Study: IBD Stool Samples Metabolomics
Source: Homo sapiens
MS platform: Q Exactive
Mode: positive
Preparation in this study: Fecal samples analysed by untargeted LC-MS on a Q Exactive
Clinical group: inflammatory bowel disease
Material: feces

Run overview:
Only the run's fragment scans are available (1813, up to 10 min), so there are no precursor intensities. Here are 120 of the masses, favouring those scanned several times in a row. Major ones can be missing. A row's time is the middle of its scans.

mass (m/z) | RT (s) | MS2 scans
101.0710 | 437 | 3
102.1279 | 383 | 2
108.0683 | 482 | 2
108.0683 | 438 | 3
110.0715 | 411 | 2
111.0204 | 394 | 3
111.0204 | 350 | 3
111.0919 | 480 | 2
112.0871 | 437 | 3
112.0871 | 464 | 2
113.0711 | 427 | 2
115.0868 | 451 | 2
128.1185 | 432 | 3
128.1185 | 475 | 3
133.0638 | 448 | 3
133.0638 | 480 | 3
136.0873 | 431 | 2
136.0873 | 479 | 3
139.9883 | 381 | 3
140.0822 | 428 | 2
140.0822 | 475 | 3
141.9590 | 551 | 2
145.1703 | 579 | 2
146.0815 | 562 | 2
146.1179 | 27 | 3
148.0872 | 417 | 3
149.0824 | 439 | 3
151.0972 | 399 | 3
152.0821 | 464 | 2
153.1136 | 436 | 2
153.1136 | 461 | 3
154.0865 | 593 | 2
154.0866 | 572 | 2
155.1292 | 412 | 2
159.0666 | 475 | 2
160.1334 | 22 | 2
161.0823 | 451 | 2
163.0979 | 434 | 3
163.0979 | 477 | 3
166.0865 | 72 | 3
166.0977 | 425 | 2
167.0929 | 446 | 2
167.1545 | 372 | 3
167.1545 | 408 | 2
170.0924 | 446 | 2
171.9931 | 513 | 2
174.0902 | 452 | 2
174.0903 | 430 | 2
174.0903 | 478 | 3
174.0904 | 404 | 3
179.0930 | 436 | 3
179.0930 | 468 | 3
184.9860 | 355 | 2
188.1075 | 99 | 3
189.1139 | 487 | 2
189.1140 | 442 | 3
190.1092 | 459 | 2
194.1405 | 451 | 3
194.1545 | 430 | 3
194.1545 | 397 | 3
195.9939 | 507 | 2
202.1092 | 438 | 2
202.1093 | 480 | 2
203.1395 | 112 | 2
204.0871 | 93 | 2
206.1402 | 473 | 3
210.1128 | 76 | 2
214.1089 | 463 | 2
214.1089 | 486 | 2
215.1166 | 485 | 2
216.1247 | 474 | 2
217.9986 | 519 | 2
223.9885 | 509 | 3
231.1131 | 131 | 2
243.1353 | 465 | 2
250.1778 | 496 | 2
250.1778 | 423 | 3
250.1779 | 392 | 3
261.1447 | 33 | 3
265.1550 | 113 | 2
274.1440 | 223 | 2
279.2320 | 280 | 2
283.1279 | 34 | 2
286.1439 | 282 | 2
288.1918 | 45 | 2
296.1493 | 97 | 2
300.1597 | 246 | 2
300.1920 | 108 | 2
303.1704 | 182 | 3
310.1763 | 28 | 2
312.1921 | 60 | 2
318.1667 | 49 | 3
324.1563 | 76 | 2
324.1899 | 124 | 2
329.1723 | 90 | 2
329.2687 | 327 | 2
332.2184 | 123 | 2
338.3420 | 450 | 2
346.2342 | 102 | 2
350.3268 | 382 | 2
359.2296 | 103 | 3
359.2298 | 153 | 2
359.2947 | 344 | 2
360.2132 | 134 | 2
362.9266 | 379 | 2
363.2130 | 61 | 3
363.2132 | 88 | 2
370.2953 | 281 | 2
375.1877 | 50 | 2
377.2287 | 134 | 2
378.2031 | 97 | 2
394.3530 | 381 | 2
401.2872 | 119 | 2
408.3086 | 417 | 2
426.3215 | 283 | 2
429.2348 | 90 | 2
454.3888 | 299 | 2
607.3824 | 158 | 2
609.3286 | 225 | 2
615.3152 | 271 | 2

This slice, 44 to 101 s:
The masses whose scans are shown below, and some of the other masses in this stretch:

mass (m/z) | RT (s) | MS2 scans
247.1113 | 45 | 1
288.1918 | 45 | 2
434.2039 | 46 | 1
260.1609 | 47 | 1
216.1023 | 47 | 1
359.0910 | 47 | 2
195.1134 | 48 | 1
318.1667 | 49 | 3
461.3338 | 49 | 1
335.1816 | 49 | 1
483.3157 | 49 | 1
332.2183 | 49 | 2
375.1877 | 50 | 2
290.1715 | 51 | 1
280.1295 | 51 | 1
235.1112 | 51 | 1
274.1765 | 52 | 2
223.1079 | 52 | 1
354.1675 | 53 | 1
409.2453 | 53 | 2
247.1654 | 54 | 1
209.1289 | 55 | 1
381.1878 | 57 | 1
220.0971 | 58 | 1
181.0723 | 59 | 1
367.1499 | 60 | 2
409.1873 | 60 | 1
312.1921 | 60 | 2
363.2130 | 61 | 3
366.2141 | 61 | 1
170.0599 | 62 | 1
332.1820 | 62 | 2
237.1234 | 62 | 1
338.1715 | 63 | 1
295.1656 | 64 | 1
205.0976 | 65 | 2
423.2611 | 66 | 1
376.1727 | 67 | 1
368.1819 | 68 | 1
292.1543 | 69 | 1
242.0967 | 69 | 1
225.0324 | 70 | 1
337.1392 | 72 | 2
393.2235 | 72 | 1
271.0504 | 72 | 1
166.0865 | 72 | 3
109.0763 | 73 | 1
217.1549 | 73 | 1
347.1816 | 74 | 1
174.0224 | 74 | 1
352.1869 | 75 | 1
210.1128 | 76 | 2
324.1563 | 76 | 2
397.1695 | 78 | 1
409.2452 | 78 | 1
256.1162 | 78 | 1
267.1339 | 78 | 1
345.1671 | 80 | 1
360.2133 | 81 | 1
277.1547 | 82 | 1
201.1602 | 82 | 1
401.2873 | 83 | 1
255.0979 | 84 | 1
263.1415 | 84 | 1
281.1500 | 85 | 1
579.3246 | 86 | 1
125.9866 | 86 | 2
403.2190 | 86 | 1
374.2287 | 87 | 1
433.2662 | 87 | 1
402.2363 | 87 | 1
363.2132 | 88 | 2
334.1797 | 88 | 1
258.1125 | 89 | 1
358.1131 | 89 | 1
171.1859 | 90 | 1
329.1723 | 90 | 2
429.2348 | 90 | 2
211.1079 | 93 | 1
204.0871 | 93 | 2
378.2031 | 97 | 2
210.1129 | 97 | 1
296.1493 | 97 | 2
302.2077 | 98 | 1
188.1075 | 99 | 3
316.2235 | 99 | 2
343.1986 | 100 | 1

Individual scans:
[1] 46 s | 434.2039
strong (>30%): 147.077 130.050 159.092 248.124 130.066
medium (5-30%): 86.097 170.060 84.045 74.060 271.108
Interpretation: [M+H]+ of C20H27N5O6; probably CC(O)C(NC(=O)C(N)Cc1c[nH]c2ccccc12)C(=O)NC(CCC(N)=O)C(=O)O or a near isomer. Estimated probability 0.74.
Assigned peaks:
271.108 = C15H15N2O3+ (loss of C5H13N3O3)
248.124 = C9H18N3O5+ (loss of C11H10N2O)
170.060 = C11H8NO+
159.092 = C10H11N2+
147.077 = C5H11N2O3+
130.066 = C9H8N+
130.050 = C5H8NO3+
86.097 = C5H12N+
84.045 = C4H6NO+
74.060 = C3H8NO+

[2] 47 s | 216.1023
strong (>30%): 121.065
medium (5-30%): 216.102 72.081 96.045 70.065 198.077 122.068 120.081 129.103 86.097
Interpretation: Composition C13H14NO2+; not identified further. Estimated probability 1.00.
Assigned peaks:
216.102 = C13H14NO2+ precursor
121.065 = C8H9O+ (loss of C5H5NO)
120.081 = C8H10N+ (loss of C5H4O2)
96.045 = C5H6NO+ (loss of C8H8O)
70.065 = C4H8N+ (loss of C9H6O2)

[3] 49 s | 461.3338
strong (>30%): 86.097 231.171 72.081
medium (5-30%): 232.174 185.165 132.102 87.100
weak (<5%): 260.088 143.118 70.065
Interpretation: Composition C22H45N4O6+; not identified further. Estimated probability 0.98. Likely class: Carboxylic acids and derivatives.
Assigned peaks:
231.171 = C11H23N2O3+
185.165 = C10H21N2O+
143.118 = C7H15N2O+
132.102 = C6H14NO2+
86.097 = C5H12N+
72.081 = C4H10N+

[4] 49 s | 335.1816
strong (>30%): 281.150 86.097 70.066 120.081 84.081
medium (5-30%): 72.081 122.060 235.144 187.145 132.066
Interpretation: Best ion formula, uncertain: C14H27N2O7+. A better scan would help confirm this. Estimated probability 0.71.
Assigned peaks:
281.150 = C14H21N2O4+ (loss of 3 H2O)
235.144 = C13H19N2O2+
187.145 = C9H19N2O2+ (loss of C5H8O5)
132.066 = C5H10NO3+
122.060 = C7H8NO+
120.081 = C8H10N+
86.097 = C5H12N+
84.081 = C5H10N+
72.081 = C4H10N+
70.066 = C4H8N+

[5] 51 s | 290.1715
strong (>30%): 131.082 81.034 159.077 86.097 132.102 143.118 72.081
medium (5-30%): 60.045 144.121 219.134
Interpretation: C12H24N3O5+; most likely C12H23N3O5 as [M+H]+. No structure assigned. Estimated probability 0.97.
Assigned peaks:
219.134 = C9H19N2O4+ (loss of C3H5NO)
159.077 = C6H11N2O3+ (loss of C6H13NO2)
143.118 = C7H15N2O+ (loss of C5H9NO4)
132.102 = C6H14NO2+ (loss of C6H10N2O3)
131.082 = C5H11N2O2+ (loss of C7H13NO3)
86.097 = C5H12N+
81.034 = C5H5O+
72.081 = C4H10N+
60.045 = C2H6NO+

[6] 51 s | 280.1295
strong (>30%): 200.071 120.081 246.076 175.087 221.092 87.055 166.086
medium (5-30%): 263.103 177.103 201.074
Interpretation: [M+H]+ of asparaginyl-phenylalanine (C13H17N3O4); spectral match. NC(=O)CC(N)C(=O)NC(Cc1ccccc1)C(=O)O.
Assigned peaks:
263.103 = C13H15N2O4+ (loss of NH3)
221.092 = C11H13N2O3+ (*C(N)C(=O)NC(Cc1ccccc1)C(=O)O)
200.071 = C12H10NO2+
177.103 = C10H13N2O+ (loss of C3H5NO3)
175.087 = C10H11N2O+ (loss of C3H7NO3)
166.086 = C9H12NO2+ (*NC(Cc1ccccc1)C(=O)O)
120.081 = C8H10N+ phenylalanine immonium
87.055 = C3H7N2O+ (loss of C10H11NO3)

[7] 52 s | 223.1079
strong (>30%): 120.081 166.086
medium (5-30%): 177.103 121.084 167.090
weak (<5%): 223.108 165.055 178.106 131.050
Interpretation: C11H14N2O3, seen as [M+H]+. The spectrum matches Glycyl-L-phenylalanine, NCC(=O)NC(Cc1ccccc1)C(=O)O (MSI level 2). A positional isomer or stereoisomer could give the same spectrum.
Assigned peaks:
223.108 = C11H15N2O3+ precursor
177.103 = C10H13N2O+ (loss of CH2O2)
166.086 = C9H12NO2+ (*NC(Cc1ccccc1)C(=O)O)
165.055 = C9H9O3+ (loss of C2H6N2)
131.050 = C9H7O+ (loss of C2H8N2O2)
120.081 = C8H10N+ phenylalanine immonium

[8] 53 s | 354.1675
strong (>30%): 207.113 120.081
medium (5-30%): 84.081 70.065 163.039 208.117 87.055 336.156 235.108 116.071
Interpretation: Tentatively Ser-Phe-Thr, CC(O)C(NC(=O)C(Cc1ccccc1)NC(=O)C(N)CO)C(=O)O or a related isomer (C16H23N3O6, [M+H]+). Estimated probability 0.52. Likely class: Polypeptides.
Assigned peaks:
336.156 = C16H22N3O5+ (loss of H2O)
235.108 = C12H15N2O3+ (loss of C4H9NO3)
207.113 = C11H15N2O2+ (loss of C5H9NO4)
163.039 = C9H7O3+ (loss of C7H17N3O3)
120.081 = C8H10N+
116.071 = C5H10NO2+
87.055 = C3H7N2O+
84.081 = C5H10N+
70.065 = C4H8N+

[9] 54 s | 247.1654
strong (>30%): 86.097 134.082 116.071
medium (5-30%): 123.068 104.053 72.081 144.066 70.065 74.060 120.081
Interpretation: Composition C11H23N2O4+; not identified further. Estimated probability 1.00.
Assigned peaks:
144.066 = C6H10NO3+ (loss of C5H13NO)
134.082 = C5H12NO3+ (loss of C6H11NO)
123.068 = C7H9NO+•
120.081 = C8H10N+
116.071 = C5H10NO2+ (loss of C6H13NO2)
86.097 = C5H12N+ (loss of C6H11NO4)
74.060 = C3H8NO+ (loss of C8H15NO3)
72.081 = C4H10N+ (loss of C7H13NO4)
70.065 = C4H8N+ (loss of C7H15NO4)

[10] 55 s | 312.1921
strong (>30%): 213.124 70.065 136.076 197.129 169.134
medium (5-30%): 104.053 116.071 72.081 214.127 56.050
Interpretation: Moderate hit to Val-pro-pro, CC(C)C(N)C(=O)N1CCCC1C(=O)N1CCCC1C(=O)O; C15H25N3O4 as [M+H]+. The formula is firmer than the structure.
Assigned peaks:
213.124 = C10H17N2O3+ (loss of C5H9NO)
197.129 = C10H17N2O2+ (loss of C5H9NO2)
169.134 = C9H17N2O+ (loss of C6H9NO3)
116.071 = C5H10NO2+ (loss of C10H16N2O2)
72.081 = C4H10N+
70.065 = C4H8N+

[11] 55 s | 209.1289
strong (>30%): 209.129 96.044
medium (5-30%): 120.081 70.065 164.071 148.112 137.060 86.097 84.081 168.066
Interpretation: Composition C11H17N2O2+; not identified further. Estimated probability 0.98.
Assigned peaks:
209.129 = C11H17N2O2+ precursor
164.071 = C9H10NO2+ (loss of C2H7N)
148.112 = C10H14N+ (loss of CH3NO2)
137.060 = C8H9O2+ (loss of C3H8N2)
120.081 = C8H10N+ (loss of C3H7NO2)
96.044 = C5H6NO+ (loss of C6H11NO)
86.097 = C5H12N+ (loss of C6H5NO2)
84.081 = C5H10N+ (loss of C6H7NO2)
70.065 = C4H8N+ (loss of C7H9NO2)

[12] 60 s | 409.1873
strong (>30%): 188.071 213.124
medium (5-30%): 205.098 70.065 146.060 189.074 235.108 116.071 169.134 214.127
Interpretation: Likely Tryptophan, NC(Cc1c[nH]c2ccccc12)C(=O)O (C11H12N2O2, [2M+H]+). Another ion of the same compound would help confirm this. Estimated probability 0.76.
Assigned peaks:
235.108 = C12H15N2O3+ (loss of C10H10N2O)
213.124 = C10H17N2O3+ (loss of C12H8N2O)
205.098 = C11H13N2O2+
188.071 = C11H10NO2+ (*C(Cc1c[nH]c2ccccc12)C(=O)O)
169.134 = C9H17N2O+
146.060 = C9H8NO+
116.071 = C5H10NO2+
70.065 = C4H8N+

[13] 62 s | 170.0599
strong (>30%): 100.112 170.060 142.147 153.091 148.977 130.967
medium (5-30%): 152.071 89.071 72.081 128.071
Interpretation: Best ion formula, uncertain: C11H8NO+. The call may need more than this one scan. Some main peaks are unassigned, so the spectrum may be mixed.

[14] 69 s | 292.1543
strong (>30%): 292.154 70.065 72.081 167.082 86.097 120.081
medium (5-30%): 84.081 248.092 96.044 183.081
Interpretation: Best ion formula, uncertain: C16H22NO4+. Estimated probability 0.55.
Assigned peaks:
292.154 = C16H22NO4+ precursor
248.092 = C13H14NO4+ (loss of C3H8)
183.081 = C13H11O+
120.081 = C8H10N+ (loss of C8H12O4)
96.044 = C5H6NO+ (loss of C11H16O3)
86.097 = C5H12N+
84.081 = C5H10N+
72.081 = C4H10N+
70.065 = C4H8N+

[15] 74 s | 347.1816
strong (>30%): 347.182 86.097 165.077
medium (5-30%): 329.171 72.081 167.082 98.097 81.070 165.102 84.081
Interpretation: Best ion formula, uncertain: C15H27N2O7+. Estimated probability 0.57.
Assigned peaks:
347.182 = C15H27N2O7+ precursor
329.171 = C15H25N2O6+ (loss of H2O)
167.082 = C8H11N2O2+ (loss of C7H16O5)
165.102 = C9H13N2O+ (loss of C6H14O6)
98.097 = C6H12N+
86.097 = C5H12N+
84.081 = C5H10N+
81.070 = C6H9+
72.081 = C4H10N+

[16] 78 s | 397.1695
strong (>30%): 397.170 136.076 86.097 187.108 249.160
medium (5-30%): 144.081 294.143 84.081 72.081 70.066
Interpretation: C15H26N4NaO7+; most likely C15H26N4O7 as [M+Na]+. No structure assigned. A better scan would help confirm this. Estimated probability 0.91.
Assigned peaks:
397.170 = C15H26N4NaO7+ precursor
294.143 = C12H21N3NaO4+ (loss of C3H5NO3)
249.160 = C14H21N2O2+ (loss of CH5N2NaO5)
187.108 = C8H15N2O3+
144.081 = C10H10N+
136.076 = C8H10NO+
86.097 = C5H12N+
84.081 = C5H10N+
72.081 = C4H10N+
70.066 = C4H8N+

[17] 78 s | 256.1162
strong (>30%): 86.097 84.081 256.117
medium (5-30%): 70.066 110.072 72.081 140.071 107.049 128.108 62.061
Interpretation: C10H19NNaO5+; most likely C10H19NO5 as [M+Na]+. No structure assigned. Another ion of the same compound would help confirm this. Estimated probability 0.81.
Assigned peaks:
256.117 = C10H19NNaO5+ precursor
140.071 = C7H10NO2+
128.108 = C7H14NO+ (loss of C3H5NaO4)
107.049 = C7H7O+
86.097 = C5H12N+ (loss of C5H7NaO5)
84.081 = C5H10N+ (loss of C5H9NaO5)
72.081 = C4H10N+ (loss of C6H9NaO5)
70.066 = C4H8N+ (loss of C6H11NaO5)
62.061 = C2H8NO+ (loss of C8H11NaO4)

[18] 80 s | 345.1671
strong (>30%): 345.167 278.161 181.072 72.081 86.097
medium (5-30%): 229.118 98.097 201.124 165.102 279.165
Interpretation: Tentatively CC1CCN(C(=O)CC#N)CC1N(C)c1ncnc2[nH]c(O)c(O)c12 or a related isomer (C16H20N6O3, [M+H]+). Estimated probability 0.50.
Structure candidates for C16H20N6O3 [M+H]+, most likely first:
CC1CCN(C(=O)CC#N)CC1N(C)c1ncnc2[nH]c(O)c(O)c12 (0.07)
CC1CCN(C(=O)CC#N)CC1N(C)c1nc(=O)[nH]c2[nH]cc(O)c12 (0.04)
none of these (0.89)
Assigned peaks:
345.167 = C16H21N6O3+ precursor
278.161 = C13H20N5O2+ (loss of C3HNO)
201.124 = C9H17N2O3+ (loss of C7H4N4)
181.072 = C7H9N4O2+ (loss of C9H12N2O)
165.102 = C9H13N2O+ (loss of C7H8N4O2)
98.097 = C6H12N+
86.097 = C5H12N+
72.081 = C4H10N+

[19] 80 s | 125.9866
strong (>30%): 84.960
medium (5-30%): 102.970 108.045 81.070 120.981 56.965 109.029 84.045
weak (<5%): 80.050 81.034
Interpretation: Reads as calcium adduct ion (CaC3H4NO2+). Estimated probability 0.65.

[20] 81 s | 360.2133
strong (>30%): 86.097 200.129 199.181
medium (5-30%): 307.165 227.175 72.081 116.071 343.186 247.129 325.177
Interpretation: Tentatively Leu-Leu-Asp, CC(C)CC(N)C(=O)NC(CC(C)C)C(=O)NC(CC(=O)O)C(=O)O or a related isomer (C16H29N3O6, [M+H]+). Estimated probability 0.51.
Structure candidates for C16H29N3O6 [M+H]+, most likely first:
Leu-Leu-Asp, CC(C)CC(N)C(=O)NC(CC(C)C)C(=O)NC(CC(=O)O)C(=O)O (0.30)
Leu-Ile-Asp, CCC(C)C(NC(=O)C(N)CC(C)C)C(=O)NC(CC(=O)O)C(=O)O (0.07)
Ile-Leu-Asp, CCC(C)C(N)C(=O)NC(CC(C)C)C(=O)NC(CC(=O)O)C(=O)O (0.05)
Ile-Ile-Asp, CCC(C)C(N)C(=O)NC(C(=O)NC(CC(=O)O)C(=O)O)C(C)CC (0.05)
none of these (0.53)
Assigned peaks:
343.186 = C16H27N2O6+ (loss of NH3)
325.177 = C16H25N2O5+ (loss of H2O + NH3)
307.165 = C16H23N2O4+ (loss of 2 H2O + NH3)
247.129 = C10H19N2O5+ (loss of C6H11NO)
227.175 = C12H23N2O2+ (loss of C4H7NO4)
200.129 = C10H18NO3+ (loss of C6H12N2O3)
199.181 = C11H23N2O+ (loss of C5H7NO5)
116.071 = C5H10NO2+
86.097 = C5H12N+
72.081 = C4H10N+

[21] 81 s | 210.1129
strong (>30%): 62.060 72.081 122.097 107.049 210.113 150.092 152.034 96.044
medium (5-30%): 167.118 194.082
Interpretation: Composition C11H16NO3+; not identified further. A better scan would help confirm this. Estimated probability 0.90.
Assigned peaks:
210.113 = C11H16NO3+ precursor
194.082 = C10H12NO3+ (loss of CH4)
152.034 = C7H6NO3+ (loss of C4H10)
150.092 = C9H12NO+ (loss of C2H4O2)
122.097 = C8H12N+ (loss of C3H4O3)
107.049 = C7H7O+ (loss of C4H9NO2)
96.044 = C5H6NO+ (loss of C6H10O2)
72.081 = C4H10N+ (loss of C7H6O3)
62.060 = C2H8NO+ (loss of C9H8O2)

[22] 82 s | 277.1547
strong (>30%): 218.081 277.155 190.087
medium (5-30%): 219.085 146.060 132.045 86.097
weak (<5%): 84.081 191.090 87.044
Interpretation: Best ion formula, uncertain: C15H21N2O3+. Estimated probability 0.81.
Structure candidates for C15H21N2O3 [M]+, most likely first:
C[N+](C)(C)CCOC(=O)CC1C(=O)Nc2ccccc21 (in silico) (0.13)
none of these (0.87)
Assigned peaks:
277.155 = C15H21N2O3+ precursor
218.081 = C12H12NO3+ (loss of C3H9N)
190.087 = C11H12NO2+ (loss of C4H9NO)
146.060 = C9H8NO+ (loss of C6H13NO2)
132.045 = C8H6NO+ (loss of C7H15NO2)
86.097 = C5H12N+ (loss of C10H9NO3)
84.081 = C5H10N+ (loss of C10H11NO3)

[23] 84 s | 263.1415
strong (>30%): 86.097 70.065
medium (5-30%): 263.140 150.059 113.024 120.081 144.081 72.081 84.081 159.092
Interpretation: Tentatively Leu-met, CSCCC(NC(=O)C(N)CC(C)C)C(=O)O or a related isomer (C11H22N2O3S, [M+H]+). Estimated probability 0.69.
Assigned peaks:
263.140 = C11H23N2O3S+ precursor
159.092 = C10H11N2+
150.059 = C5H12NO2S+ (loss of C6H11NO)
144.081 = C10H10N+
120.081 = C8H10N+
113.024 = C5H5O3+
86.097 = C5H12N+ (loss of C6H11NO3S)
84.081 = C5H10N+ (loss of C6H13NO3S)
72.081 = C4H10N+ (loss of C7H13NO3S)
70.065 = C4H8N+ (loss of C7H15NO3S)

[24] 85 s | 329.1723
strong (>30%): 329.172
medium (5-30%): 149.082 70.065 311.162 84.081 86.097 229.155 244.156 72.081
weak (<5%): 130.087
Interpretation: C16H21N6O2+; most likely C16H20N6O2 as [M+H]+. No structure assigned. Estimated probability 0.76.
Assigned peaks:
329.172 = C16H21N6O2+ precursor
311.162 = C16H19N6O+ (loss of H2O)
244.156 = C13H18N5+ (loss of C3H3NO2)
149.082 = C7H9N4+ (loss of C9H12N2O2)
130.087 = C6H12NO2+ (loss of C10H9N5)
86.097 = C5H12N+
84.081 = C5H10N+
72.081 = C4H10N+
70.065 = C4H8N+

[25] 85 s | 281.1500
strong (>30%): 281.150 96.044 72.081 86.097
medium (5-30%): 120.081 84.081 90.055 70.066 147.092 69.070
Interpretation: C14H21N2O4+; most likely C14H20N2O4 as [M+H]+. No structure assigned. Estimated probability 0.78.
Assigned peaks:
281.150 = C14H21N2O4+ precursor
147.092 = C9H11N2+ (loss of C5H10O4)
120.081 = C8H10N+ (loss of C6H11NO4)
96.044 = C5H6NO+ (loss of C9H15NO3)
90.055 = C3H8NO2+ (loss of C11H13NO2)
86.097 = C5H12N+ (loss of C9H9NO4)
84.081 = C5H10N+ (loss of C9H11NO4)
72.081 = C4H10N+
70.066 = C4H8N+
69.070 = C5H9+

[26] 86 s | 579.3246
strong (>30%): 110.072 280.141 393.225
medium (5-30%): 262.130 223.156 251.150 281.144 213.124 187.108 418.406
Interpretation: By mass alone: 110.072 C5H8N3+.

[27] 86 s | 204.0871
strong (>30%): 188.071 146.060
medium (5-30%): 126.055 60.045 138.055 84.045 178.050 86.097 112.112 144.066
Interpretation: Best ion formula, uncertain: C8H14NO5+. Some main peaks are unassigned, so the spectrum may be mixed.

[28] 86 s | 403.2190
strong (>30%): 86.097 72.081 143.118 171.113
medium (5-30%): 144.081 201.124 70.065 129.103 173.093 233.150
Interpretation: Best ion formula, uncertain: C17H31N4O7+. Estimated probability 0.53.
Assigned peaks:
233.150 = C10H21N2O4+ (loss of C7H10N2O3)
201.124 = C9H17N2O3+
173.093 = C7H13N2O3+
171.113 = C8H15N2O2+
144.081 = C10H10N+
143.118 = C7H15N2O+
129.103 = C6H13N2O+
86.097 = C5H12N+
72.081 = C4H10N+
70.065 = C4H8N+

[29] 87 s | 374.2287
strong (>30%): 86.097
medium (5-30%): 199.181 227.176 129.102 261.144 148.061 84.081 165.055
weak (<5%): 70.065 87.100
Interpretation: Tentatively Ile-Ile-Glu, CCC(C)C(N)C(=O)NC(C(=O)NC(CCC(=O)O)C(=O)O)C(C)CC or a related isomer (C17H31N3O6, [M+H]+). Estimated probability 0.51.
Structure candidates for C17H31N3O6 [M+H]+, most likely first:
Ile-Ile-Glu, CCC(C)C(N)C(=O)NC(C(=O)NC(CCC(=O)O)C(=O)O)C(C)CC (0.16)
Leu-Leu-Glu, CC(C)CC(N)C(=O)NC(CC(C)C)C(=O)NC(CCC(=O)O)C(=O)O (0.10)
Ile-Leu-Glu, CCC(C)C(N)C(=O)NC(CC(C)C)C(=O)NC(CCC(=O)O)C(=O)O (0.07)
Leu-Ile-Glu, CCC(C)C(NC(=O)C(N)CC(C)C)C(=O)NC(CCC(=O)O)C(=O)O (0.05)
none of these (0.62)
Assigned peaks:
261.144 = C11H21N2O5+ (loss of C6H11NO)
227.176 = C12H23N2O2+ (loss of C5H9NO4)
199.181 = C11H23N2O+ (loss of C6H9NO5)
165.055 = C9H9O3+
148.061 = C5H10NO4+
129.102 = C6H13N2O+
86.097 = C5H12N+
84.081 = C5H10N+
70.065 = C4H8N+

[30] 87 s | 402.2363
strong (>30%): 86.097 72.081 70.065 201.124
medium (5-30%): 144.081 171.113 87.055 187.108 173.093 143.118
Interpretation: By mass alone: 173.093 C7H13N2O3+, 171.113 C8H15N2O2+, 144.081 C10H10N+, 143.118 C7H15N2O+, 87.055 C3H7N2O+, 86.097 C5H12N+, 72.081 C4H10N+, 70.065 C4H8N+.

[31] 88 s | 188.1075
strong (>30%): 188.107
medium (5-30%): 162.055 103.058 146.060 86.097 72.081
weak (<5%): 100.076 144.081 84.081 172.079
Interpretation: Best ion formula, uncertain: C12H14NO+. A better scan would help confirm this.

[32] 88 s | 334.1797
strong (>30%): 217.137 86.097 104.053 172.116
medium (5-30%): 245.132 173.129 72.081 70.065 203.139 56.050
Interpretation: Tentatively Met-Leu-Ala, CSCCC(N)C(=O)NC(CC(C)C)C(=O)NC(C)C(=O)O or a related isomer (C14H27N3O4S, [M+H]+). Estimated probability 0.51.
Structure candidates for C14H27N3O4S [M+H]+, most likely first:
Met-Leu-Ala, CSCCC(N)C(=O)NC(CC(C)C)C(=O)NC(C)C(=O)O (0.13)
Met-Ile-Ala, CCC(C)C(NC(=O)C(N)CCSC)C(=O)NC(C)C(=O)O (0.09)
none of these (0.78)
Assigned peaks:
245.132 = C11H21N2O2S+ (loss of C3H7NO2)
217.137 = C10H21N2OS+ (loss of C4H7NO3)
203.139 = C9H19N2O3+ (loss of C5H9NOS)
173.129 = C8H17N2O2+ (loss of C6H11NO2S)
172.116 = C9H18NS+ (loss of C5H10N2O4)
104.053 = C4H10NS+
86.097 = C5H12N+
72.081 = C4H10N+
70.065 = C4H8N+
56.050 = C3H6N+

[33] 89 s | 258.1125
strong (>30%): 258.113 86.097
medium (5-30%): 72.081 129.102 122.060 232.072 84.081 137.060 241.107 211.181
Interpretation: Best ion formula, uncertain: C15H16NO3+. A better scan would help confirm this.

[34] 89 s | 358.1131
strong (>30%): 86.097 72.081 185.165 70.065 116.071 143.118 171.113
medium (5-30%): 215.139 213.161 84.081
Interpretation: By mass alone: 171.113 C8H15N2O2+, 143.118 C7H15N2O+, 116.071 C5H10NO2+, 86.097 C5H12N+, 84.081 C5H10N+, 72.081 C4H10N+, 70.065 C4H8N+.

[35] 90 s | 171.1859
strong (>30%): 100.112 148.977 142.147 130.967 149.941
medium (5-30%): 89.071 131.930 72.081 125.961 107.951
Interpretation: Composition C10H23N2+; not identified further. A better scan would help confirm this. Some main peaks are unassigned, so the spectrum may be mixed.

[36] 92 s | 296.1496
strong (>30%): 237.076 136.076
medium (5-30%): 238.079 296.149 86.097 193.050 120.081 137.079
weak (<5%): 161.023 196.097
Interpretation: Best ion formula, uncertain: C15H22NO5+. Another ion of the same compound would help confirm this. Estimated probability 0.56.
Assigned peaks:
296.149 = C15H22NO5+ precursor
237.076 = C12H13O5+ (loss of C3H9N)
193.050 = C10H9O4+ (loss of C5H13NO)
161.023 = C9H5O3+
136.076 = C8H10NO+ (loss of C7H12O4)
120.081 = C8H10N+ (loss of C7H12O5)
86.097 = C5H12N+

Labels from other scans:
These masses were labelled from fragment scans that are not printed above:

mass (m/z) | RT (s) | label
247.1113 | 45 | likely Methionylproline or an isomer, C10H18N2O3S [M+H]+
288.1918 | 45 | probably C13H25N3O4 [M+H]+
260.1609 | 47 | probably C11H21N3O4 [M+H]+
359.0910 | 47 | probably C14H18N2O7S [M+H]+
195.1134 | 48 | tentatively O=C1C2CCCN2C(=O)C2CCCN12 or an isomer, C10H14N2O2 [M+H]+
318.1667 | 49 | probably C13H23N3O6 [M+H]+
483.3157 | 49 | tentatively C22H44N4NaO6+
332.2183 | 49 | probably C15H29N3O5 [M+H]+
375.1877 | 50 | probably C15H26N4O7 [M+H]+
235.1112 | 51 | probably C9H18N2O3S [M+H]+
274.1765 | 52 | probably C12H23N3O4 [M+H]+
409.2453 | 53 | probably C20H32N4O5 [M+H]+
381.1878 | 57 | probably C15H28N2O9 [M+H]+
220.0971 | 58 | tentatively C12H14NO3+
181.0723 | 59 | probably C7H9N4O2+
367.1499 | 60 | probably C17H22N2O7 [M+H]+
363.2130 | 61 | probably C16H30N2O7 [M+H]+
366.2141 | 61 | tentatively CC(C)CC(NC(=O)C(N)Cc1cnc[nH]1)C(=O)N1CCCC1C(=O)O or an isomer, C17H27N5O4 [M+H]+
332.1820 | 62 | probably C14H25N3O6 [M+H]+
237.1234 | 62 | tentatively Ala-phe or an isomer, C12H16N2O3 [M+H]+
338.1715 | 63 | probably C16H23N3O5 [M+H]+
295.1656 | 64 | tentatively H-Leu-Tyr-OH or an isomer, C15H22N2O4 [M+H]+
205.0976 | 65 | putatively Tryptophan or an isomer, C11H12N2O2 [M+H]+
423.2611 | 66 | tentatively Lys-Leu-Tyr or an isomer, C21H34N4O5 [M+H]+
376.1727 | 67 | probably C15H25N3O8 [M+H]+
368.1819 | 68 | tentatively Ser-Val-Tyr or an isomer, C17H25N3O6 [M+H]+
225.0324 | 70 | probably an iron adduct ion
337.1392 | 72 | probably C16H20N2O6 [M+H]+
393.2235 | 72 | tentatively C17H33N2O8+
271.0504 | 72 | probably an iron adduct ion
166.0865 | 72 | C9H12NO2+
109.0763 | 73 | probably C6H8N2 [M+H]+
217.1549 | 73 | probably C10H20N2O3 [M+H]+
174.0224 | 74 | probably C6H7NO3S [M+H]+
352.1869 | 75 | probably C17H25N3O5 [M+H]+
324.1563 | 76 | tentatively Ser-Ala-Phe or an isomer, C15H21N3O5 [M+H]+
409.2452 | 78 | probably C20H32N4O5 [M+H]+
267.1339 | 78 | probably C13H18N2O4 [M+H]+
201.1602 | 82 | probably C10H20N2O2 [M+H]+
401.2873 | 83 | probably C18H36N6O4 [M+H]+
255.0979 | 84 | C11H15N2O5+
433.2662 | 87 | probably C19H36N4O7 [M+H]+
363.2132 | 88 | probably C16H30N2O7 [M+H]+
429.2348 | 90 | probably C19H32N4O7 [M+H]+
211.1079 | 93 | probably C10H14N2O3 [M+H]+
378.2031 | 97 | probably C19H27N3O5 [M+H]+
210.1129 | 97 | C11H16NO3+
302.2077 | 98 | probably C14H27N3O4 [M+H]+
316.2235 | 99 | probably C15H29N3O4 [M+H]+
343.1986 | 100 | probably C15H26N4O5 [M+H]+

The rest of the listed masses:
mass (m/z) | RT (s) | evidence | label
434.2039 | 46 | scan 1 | likely CC(O)C(NC(=O)C(N)Cc1c[nH]c2ccccc12)C(=O)NC(CCC(N)=O)C(=O)O or an isomer, C20H27N5O6 [M+H]+
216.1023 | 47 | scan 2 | C13H14NO2+
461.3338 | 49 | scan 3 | C22H45N4O6+
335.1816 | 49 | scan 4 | tentatively C14H27N2O7+
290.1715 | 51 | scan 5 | probably C12H23N3O5 [M+H]+
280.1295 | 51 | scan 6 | putatively asparaginyl-phenylalanine, C13H17N3O4 [M+H]+
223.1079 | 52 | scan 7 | putatively Glycyl-L-phenylalanine, C11H14N2O3 [M+H]+
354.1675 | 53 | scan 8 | tentatively Ser-Phe-Thr or an isomer, C16H23N3O6 [M+H]+
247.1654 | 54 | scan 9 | C11H23N2O4+
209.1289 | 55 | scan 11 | C11H17N2O2+
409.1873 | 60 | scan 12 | likely Tryptophan, C11H12N2O2 [2M+H]+
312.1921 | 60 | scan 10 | tentatively Val-pro-pro or an isomer, C15H25N3O4 [M+H]+
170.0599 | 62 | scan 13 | tentatively C11H8NO+ (the spectrum may be mixed)
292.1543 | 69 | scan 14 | tentatively C16H22NO4+
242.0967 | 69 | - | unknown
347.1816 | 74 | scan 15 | tentatively C15H27N2O7+
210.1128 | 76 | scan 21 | probably C11H16NO3+
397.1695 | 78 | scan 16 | probably C15H26N4O7 [M+Na]+
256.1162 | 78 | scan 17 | probably C10H19NO5 [M+Na]+
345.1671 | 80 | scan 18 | tentatively CC1CCN(C(=O)CC#N)CC1N(C)c1ncnc2[nH]c(O)c(O)c12 or an isomer, C16H20N6O3 [M+H]+
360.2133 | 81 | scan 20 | tentatively Leu-Leu-Asp or an isomer, C16H29N3O6 [M+H]+
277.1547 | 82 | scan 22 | tentatively C15H21N2O3+
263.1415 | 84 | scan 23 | tentatively Leu-met or an isomer, C11H22N2O3S [M+H]+
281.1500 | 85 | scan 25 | probably C14H20N2O4 [M+H]+
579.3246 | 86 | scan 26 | unknown
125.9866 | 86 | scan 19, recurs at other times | probably a calcium adduct ion (perhaps background, or a peak's tail)
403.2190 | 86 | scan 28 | tentatively C17H31N4O7+
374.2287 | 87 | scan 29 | tentatively Ile-Ile-Glu or an isomer, C17H31N3O6 [M+H]+
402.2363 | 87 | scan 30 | unknown
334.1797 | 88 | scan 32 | tentatively Met-Leu-Ala or an isomer, C14H27N3O4S [M+H]+
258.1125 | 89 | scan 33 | tentatively C15H16NO3+
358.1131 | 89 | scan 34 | unknown
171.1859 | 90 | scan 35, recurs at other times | probably C10H23N2+ (the spectrum may be mixed) (perhaps background, or a peak's tail)
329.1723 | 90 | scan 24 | probably C16H20N6O2 [M+H]+
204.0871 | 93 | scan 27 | tentatively C8H14NO5+ (the spectrum may be mixed)
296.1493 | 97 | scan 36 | tentatively C15H22NO5+
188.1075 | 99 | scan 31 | tentatively C12H14NO+